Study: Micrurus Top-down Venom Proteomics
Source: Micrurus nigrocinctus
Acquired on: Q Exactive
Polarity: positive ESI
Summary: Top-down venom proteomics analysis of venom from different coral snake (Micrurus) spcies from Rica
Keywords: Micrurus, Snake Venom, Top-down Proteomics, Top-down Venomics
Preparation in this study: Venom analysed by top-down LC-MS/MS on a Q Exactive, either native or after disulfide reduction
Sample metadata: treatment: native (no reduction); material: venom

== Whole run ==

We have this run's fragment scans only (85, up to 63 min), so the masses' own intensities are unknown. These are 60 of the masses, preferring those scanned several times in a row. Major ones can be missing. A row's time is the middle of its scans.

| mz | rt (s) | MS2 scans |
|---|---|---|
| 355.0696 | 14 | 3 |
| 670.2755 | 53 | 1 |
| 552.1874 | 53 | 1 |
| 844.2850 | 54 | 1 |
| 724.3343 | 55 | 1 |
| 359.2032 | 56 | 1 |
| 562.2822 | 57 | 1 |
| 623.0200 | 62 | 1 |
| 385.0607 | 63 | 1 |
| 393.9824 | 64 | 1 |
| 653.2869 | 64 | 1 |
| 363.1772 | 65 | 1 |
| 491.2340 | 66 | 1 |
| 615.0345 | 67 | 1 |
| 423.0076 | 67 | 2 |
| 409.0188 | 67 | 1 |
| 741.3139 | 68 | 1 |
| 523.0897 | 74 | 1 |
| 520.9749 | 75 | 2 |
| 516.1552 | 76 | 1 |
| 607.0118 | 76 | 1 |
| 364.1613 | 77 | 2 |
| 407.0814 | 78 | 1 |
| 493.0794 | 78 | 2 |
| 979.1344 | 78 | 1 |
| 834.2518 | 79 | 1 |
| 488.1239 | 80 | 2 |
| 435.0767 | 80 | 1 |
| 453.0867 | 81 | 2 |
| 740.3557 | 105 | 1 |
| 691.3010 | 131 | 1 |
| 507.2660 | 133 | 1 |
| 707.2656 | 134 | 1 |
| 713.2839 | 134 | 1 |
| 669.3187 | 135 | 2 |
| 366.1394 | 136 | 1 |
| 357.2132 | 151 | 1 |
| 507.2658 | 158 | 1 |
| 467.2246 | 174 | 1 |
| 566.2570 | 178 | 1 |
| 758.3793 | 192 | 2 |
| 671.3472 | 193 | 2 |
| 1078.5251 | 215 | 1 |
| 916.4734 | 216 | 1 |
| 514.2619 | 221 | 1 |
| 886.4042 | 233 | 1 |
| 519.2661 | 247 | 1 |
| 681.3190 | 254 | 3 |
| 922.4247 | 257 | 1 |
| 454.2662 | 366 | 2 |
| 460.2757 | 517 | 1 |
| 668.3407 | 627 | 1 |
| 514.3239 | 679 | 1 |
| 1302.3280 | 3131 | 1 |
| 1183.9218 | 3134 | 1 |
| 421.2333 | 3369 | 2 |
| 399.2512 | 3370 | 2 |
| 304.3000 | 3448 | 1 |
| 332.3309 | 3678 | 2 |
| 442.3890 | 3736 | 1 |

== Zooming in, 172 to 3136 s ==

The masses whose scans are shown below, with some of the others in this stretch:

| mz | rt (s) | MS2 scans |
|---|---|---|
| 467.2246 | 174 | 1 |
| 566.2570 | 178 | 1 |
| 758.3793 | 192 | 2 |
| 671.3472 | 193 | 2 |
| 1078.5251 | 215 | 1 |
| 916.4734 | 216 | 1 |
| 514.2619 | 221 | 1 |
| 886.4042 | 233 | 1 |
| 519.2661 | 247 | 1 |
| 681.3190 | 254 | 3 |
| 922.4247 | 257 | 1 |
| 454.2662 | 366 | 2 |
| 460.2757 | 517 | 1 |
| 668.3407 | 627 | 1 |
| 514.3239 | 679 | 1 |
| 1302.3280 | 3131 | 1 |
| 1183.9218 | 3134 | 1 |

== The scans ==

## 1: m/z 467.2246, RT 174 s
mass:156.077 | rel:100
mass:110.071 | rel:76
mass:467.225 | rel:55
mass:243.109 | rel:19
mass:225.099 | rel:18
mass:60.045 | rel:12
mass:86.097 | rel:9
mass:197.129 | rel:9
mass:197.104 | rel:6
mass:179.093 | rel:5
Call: Ranked ion formulas (unconfirmed): C20H31N6O7+, score 0.72. Top candidate: [M+H]+ of C20H30N6O7. Assuming C20H31N6O7+: assigned ions: 243.109 C9H15N4O4+, 225.099 C9H13N4O3+, 197.129 C10H17N2O2+, 197.104 C8H13N4O2+, 179.093 C8H11N4O+, 156.077 C6H10N3O2+, 110.071 C5H8N3+, 86.097 C5H12N+, 60.045 C2H6NO+.

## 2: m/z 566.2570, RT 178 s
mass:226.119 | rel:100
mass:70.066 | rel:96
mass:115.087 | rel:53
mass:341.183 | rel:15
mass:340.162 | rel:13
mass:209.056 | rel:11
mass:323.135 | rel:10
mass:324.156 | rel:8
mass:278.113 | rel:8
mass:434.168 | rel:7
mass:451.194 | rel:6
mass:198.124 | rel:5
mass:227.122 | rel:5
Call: Likely formula C24H35N7O9 ([M+H]+, ion C24H36N7O9+). Confidence 0.99. Likely class: Polypeptides.
Annotated peaks:
  451.194 = C19H27N6O7+ loss of C5H9NO2
  434.168 = C19H24N5O7+ loss of C5H12N2O2
  341.183 = C15H25N4O5+
  340.162 = C14H22N5O5+
  324.156 = C15H22N3O5+
  278.113 = C13H16N3O4+
  226.119 = C10H16N3O3+
  209.056 = C9H9N2O4+
  198.124 = C9H16N3O2+
  115.087 = C5H11N2O+
  70.066 = C4H8N+
Candidates for C24H35N7O9 [M+H]+, with the chance of each:
  NC(=O)CCC(NC(=O)C1CCCN1C(=O)C(CC(N)=O)NC(=O)C1CCC(=O)N1)C(=O)N1CCCC1C(=O)O (in silico) (16%)
  not listed (84%)

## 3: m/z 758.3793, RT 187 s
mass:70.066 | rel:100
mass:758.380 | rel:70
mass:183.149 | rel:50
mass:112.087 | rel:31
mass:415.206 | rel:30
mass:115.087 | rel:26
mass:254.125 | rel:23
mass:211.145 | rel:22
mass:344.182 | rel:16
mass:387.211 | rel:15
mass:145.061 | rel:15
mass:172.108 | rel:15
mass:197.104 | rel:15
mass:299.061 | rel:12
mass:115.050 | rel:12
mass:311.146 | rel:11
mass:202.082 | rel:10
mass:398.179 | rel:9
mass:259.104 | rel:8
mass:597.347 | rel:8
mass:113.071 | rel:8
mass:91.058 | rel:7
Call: Low-mass fragments fit 172.108 C7H14N3O2+, 145.061 C5H9N2O3+, 115.087 C5H11N2O+, 115.050 C4H7N2O2+, 113.071 C5H9N2O+, 112.087 C5H10N3+, 70.066 C4H8N+. Often a marker: 70.066 (proline immonium); isomers are possible.

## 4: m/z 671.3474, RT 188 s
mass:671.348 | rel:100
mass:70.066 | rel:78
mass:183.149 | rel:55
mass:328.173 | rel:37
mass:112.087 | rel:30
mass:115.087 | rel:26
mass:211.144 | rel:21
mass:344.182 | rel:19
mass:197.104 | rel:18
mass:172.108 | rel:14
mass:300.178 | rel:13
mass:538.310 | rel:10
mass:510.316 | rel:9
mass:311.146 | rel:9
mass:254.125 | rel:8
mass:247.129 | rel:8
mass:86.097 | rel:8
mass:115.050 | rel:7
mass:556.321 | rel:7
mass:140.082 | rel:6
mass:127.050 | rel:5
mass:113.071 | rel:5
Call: Best ion formula, uncertain: C32H47N8O8+. This spectrum alone may not be enough to confirm it. Confidence 0.51.
Annotated peaks:
  671.348 = precursor
  538.310 = C25H42N6O7+•
  510.316 = C24H42N6O6+•
  254.125 = C10H16N5O3+
  247.129 = C10H19N2O5+
  211.144 = C11H19N2O2+
  197.104 = C8H13N4O2+
  183.149 = C10H19N2O+
  172.108 = C7H14N3O2+
  140.082 = C6H10N3O+
  127.050 = C5H7N2O2+
  115.087 = C5H11N2O+
  115.050 = C4H7N2O2+
  113.071 = C5H9N2O+
  112.087 = C5H10N3+
  86.097 = C5H12N+
  70.066 = C4H8N+

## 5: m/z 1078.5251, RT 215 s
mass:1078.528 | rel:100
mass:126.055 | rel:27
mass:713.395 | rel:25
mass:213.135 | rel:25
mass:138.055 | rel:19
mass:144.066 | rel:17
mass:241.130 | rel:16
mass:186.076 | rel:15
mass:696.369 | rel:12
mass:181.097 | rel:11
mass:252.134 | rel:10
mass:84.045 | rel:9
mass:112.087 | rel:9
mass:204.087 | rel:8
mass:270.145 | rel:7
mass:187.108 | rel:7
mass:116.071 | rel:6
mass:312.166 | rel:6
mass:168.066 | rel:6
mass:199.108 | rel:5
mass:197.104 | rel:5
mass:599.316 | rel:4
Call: Low-mass fragments fit 168.066 C8H10NO3+, 144.066 C6H10NO3+, 138.055 C7H8NO2+, 126.055 C6H8NO2+, 116.071 C5H10NO2+, 112.087 C5H10N3+, 84.045 C4H6NO+. Often a marker: 84.045 (glutamate or glutamine fragment); isomers are possible.

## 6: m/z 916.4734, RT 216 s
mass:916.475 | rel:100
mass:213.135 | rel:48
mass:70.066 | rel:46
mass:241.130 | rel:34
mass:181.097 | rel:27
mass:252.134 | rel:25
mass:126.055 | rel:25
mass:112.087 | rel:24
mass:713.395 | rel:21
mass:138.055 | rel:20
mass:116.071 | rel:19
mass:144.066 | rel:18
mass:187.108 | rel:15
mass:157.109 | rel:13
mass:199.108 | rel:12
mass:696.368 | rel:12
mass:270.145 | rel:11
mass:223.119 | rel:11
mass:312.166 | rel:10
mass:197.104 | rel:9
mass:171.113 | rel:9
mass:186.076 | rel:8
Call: Mass differences fit C8H13NO5 to 713.395. Low-mass fragments fit 171.113 C8H15N2O2+, 157.109 C6H13N4O+, 144.066 C6H10NO3+, 138.055 C7H8NO2+, 126.055 C6H8NO2+, 116.071 C5H10NO2+, 112.087 C5H10N3+, 70.066 C4H8N+. Often a marker: 70.066 (proline immonium); isomers are possible.

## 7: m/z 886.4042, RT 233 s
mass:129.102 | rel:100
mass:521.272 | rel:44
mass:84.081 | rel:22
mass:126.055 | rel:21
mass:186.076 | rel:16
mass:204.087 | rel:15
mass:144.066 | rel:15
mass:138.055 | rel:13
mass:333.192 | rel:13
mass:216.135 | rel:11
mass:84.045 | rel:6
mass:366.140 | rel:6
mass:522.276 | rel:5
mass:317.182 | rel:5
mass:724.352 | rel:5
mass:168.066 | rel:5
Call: Low-mass fragments fit 144.066 C6H10NO3+, 138.055 C7H8NO2+, 129.102 C6H13N2O+, 126.055 C6H8NO2+, 84.081 C5H10N+, 84.045 C4H6NO+. Often a marker: 84.081 (lysine or pipecolate immonium); isomers are possible.

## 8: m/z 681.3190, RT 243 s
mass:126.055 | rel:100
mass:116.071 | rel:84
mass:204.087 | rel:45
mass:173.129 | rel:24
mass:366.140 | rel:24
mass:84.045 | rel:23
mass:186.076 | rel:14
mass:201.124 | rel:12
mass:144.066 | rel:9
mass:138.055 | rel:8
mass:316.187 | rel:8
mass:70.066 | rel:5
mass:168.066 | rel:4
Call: Likely formula C28H48N4O15 ([M+H]+, ion C28H49N4O15+). Confidence 0.84.
Annotated peaks:
  366.140 = C14H24NO10+
  316.187 = C14H26N3O5+
  204.087 = C8H14NO5+
  201.124 = C9H17N2O3+
  186.076 = C8H12NO4+
  173.129 = C8H17N2O2+
  168.066 = C8H10NO3+
  144.066 = C6H10NO3+
  138.055 = C7H8NO2+
  126.055 = C6H8NO2+
  116.071 = C5H10NO2+
  84.045 = C4H6NO+
  70.066 = C4H8N+

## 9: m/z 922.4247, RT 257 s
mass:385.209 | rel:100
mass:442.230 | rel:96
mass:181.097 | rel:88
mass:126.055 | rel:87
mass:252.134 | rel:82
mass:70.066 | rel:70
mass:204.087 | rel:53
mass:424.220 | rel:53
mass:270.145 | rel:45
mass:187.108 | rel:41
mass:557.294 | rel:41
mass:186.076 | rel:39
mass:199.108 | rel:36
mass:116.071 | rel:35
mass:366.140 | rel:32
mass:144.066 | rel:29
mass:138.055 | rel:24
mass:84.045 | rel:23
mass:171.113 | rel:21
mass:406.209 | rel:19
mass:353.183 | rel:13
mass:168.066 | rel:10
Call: Low-mass fragments fit 171.113 C8H15N2O2+, 168.066 C8H10NO3+, 144.066 C6H10NO3+, 138.055 C7H8NO2+, 126.055 C6H8NO2+, 116.071 C5H10NO2+, 84.045 C4H6NO+, 70.066 C4H8N+. Often a marker: 84.045 (glutamate or glutamine fragment), 70.066 (proline immonium); isomers are possible.

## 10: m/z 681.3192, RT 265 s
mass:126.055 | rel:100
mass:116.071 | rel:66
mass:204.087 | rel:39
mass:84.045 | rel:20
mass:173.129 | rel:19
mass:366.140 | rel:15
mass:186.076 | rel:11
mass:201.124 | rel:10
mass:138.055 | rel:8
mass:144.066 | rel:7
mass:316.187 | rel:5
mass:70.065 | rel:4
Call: Likely formula C28H48N4O15 ([M+H]+, ion C28H49N4O15+). Confidence 0.84.
Annotated peaks:
  366.140 = C14H24NO10+
  316.187 = C14H26N3O5+
  204.087 = C8H14NO5+
  201.124 = C9H17N2O3+
  186.076 = C8H12NO4+
  173.129 = C8H17N2O2+
  144.066 = C6H10NO3+
  138.055 = C7H8NO2+
  126.055 = C6H8NO2+
  116.071 = C5H10NO2+
  84.045 = C4H6NO+
  70.065 = C4H8N+

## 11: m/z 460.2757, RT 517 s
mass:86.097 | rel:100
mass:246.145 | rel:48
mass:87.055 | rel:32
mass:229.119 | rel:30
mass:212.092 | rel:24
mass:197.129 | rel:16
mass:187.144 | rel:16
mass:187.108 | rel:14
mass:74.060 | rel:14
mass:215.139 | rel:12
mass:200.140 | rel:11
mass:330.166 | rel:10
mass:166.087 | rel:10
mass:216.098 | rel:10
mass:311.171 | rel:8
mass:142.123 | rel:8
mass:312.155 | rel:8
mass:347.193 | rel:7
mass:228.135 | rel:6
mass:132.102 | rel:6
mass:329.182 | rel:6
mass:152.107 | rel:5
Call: Best ion formula, uncertain: C20H38N5O7+. Confidence 0.85.
Annotated peaks:
  347.193 = C14H27N4O6+ loss of C6H11NO
  330.166 = C14H24N3O6+ loss of C6H14N2O
  329.182 = C14H25N4O5+ loss of C6H13NO2
  312.155 = C14H22N3O5+ loss of C6H16N2O2
  311.171 = C14H23N4O4+ loss of C6H15NO3
  246.145 = C10H20N3O4+
  229.119 = C10H17N2O4+
  228.135 = C10H18N3O3+
  216.098 = C8H14N3O4+
  215.139 = C10H19N2O3+
  212.092 = C10H14NO4+
  200.140 = C9H18N3O2+
  197.129 = C10H17N2O2+
  187.144 = C9H19N2O2+
  187.108 = C8H15N2O3+
  166.087 = C9H12NO2+
  152.107 = C9H14NO+
  142.123 = C8H16NO+
  132.102 = C6H14NO2+
  87.055 = C3H7N2O+
  86.097 = C5H12N+
  74.060 = C3H8NO+

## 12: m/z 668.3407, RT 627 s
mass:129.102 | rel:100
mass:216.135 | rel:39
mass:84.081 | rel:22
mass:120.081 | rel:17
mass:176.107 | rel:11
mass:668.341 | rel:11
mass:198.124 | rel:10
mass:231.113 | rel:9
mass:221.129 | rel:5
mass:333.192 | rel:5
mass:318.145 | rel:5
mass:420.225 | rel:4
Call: Low-mass fragments fit 129.102 C6H13N2O+, 120.081 C8H10N+, 84.081 C5H10N+. Often a marker: 120.081 (phenylalanine immonium), 84.081 (lysine or pipecolate immonium); isomers are possible.

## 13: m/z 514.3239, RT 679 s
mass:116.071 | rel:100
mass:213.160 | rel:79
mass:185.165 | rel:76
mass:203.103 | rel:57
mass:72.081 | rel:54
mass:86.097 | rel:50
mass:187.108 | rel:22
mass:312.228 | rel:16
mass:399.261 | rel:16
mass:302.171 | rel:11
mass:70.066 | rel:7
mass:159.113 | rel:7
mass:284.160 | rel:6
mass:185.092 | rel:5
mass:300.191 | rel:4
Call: Best ion formula, uncertain: C24H44N5O7+. Confidence 0.74.
Annotated peaks:
  399.261 = C19H35N4O5+ loss of C5H9NO2
  312.228 = C16H30N3O3+
  302.171 = C13H24N3O5+
  300.191 = C14H26N3O4+
  284.160 = C13H22N3O4+
  213.160 = C11H21N2O2+
  203.103 = C8H15N2O4+
  187.108 = C8H15N2O3+
  185.165 = C10H21N2O+
  185.092 = C8H13N2O3+
  159.113 = C7H15N2O2+
  116.071 = C5H10NO2+
  86.097 = C5H12N+
  72.081 = C4H10N+
  70.066 = C4H8N+

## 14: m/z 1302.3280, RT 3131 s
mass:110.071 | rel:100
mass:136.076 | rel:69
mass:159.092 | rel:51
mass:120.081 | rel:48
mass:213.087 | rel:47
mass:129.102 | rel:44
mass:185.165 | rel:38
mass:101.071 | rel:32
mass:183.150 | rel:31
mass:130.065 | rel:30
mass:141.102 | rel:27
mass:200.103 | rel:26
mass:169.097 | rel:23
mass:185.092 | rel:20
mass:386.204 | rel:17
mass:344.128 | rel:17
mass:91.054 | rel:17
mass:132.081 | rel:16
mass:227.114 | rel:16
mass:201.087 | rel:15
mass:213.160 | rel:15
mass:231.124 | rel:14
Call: Low-mass fragments fit 169.097 C8H13N2O2+, 159.092 C10H11N2+, 141.102 C7H13N2O+, 136.076 C8H10NO+, 132.081 C9H10N+, 130.065 C9H8N+, 129.102 C6H13N2O+, 120.081 C8H10N+, 110.071 C5H8N3+, 101.071 C4H9N2O+, 91.054 C7H7+. Often a marker: 159.092 (tryptophan immonium), 136.076 (tyrosine immonium), 130.065 (indole methylene); isomers are possible.

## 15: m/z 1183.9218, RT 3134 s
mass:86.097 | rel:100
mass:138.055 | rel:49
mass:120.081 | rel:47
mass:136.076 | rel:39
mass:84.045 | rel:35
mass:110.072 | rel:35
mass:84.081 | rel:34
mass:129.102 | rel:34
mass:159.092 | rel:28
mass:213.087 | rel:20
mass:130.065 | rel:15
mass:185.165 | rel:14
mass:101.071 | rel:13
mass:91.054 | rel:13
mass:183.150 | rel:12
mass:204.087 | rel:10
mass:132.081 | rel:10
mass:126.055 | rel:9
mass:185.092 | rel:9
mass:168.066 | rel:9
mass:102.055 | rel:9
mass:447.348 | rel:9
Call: Low-mass fragments fit 168.066 C8H10NO3+, 159.092 C10H11N2+, 138.055 C7H8NO2+, 136.076 C8H10NO+, 132.081 C9H10N+, 130.065 C9H8N+, 129.102 C6H13N2O+, 126.055 C6H8NO2+, 120.081 C8H10N+, 110.072 C5H8N3+, 102.055 C4H8NO2+, 101.071 C4H9N2O+, 91.054 C7H7+, 86.097 C5H12N+, 84.081 C5H10N+, 84.045 C4H6NO+. Often a marker: 159.092 (tryptophan immonium), 136.076 (tyrosine immonium), 120.081 (phenylalanine immonium); isomers are possible.

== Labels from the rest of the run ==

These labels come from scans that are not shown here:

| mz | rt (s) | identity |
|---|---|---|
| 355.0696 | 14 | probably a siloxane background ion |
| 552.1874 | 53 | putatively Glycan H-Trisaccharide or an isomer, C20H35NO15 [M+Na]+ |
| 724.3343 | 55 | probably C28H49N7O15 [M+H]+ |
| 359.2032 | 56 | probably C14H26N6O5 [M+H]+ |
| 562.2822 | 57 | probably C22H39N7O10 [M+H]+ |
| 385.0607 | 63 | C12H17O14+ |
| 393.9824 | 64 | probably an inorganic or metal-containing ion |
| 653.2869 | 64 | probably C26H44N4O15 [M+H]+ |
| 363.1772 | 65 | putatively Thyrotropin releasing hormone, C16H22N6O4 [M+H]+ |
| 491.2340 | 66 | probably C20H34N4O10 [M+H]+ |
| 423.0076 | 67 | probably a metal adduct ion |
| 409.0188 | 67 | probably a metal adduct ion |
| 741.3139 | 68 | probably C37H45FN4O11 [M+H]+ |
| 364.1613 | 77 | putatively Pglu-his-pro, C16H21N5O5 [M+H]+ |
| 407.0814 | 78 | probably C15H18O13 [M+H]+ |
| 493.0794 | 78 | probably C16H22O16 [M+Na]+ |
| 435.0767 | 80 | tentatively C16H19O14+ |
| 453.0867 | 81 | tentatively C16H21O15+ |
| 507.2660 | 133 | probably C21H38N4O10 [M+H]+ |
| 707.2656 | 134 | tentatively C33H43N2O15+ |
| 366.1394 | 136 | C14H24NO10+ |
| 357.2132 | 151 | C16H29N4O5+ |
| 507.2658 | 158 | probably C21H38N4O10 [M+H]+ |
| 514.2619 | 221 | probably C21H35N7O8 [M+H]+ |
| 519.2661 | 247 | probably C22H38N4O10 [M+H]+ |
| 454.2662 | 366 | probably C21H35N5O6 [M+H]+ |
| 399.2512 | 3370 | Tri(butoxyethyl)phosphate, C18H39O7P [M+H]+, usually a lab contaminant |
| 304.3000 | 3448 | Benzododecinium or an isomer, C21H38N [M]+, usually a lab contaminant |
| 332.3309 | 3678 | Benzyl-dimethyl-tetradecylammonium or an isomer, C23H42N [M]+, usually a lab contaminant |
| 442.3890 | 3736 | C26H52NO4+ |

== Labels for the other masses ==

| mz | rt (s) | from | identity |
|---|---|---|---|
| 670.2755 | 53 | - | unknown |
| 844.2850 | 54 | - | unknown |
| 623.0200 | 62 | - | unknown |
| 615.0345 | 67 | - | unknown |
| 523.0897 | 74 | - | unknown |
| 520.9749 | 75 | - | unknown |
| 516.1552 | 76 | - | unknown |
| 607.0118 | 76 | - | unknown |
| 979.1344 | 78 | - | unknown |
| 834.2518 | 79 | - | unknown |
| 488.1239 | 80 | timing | probably [M+NH4]+ of the molecule that gives 493.0794 (C16H22O16) |
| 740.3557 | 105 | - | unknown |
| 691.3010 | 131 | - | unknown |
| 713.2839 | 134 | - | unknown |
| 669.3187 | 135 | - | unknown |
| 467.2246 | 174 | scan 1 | unknown |
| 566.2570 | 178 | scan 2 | probably C24H35N7O9 [M+H]+ |
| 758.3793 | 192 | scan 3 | unknown |
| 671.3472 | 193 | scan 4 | tentatively C32H47N8O8+ |
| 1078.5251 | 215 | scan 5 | unknown |
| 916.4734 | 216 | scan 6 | unknown |
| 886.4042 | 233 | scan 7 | unknown |
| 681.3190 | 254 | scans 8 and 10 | probably C28H48N4O15 [M+H]+ |
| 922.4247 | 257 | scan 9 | unknown |
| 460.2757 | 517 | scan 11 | tentatively C20H38N5O7+ |
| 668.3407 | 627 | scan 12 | unknown |
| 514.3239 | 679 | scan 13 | tentatively C24H44N5O7+ |
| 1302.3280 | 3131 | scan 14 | unknown |
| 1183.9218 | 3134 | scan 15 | unknown |
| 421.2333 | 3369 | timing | probably [M+Na]+ of the molecule that gives 399.2512 (Tri(butoxyethyl)phosphate), usually a lab contaminant |

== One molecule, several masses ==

- At 78 s, 2 masses probably come from one molecule, C16H22O16: 493.0794 [M+Na]+ and 488.1239 [M+NH4]+.
- At 3370 s, 2 masses probably come from one molecule, Tri(butoxyethyl)phosphate (C18H39O7P), usually a lab contaminant: 399.2512 [M+H]+ and 421.2333 [M+Na]+.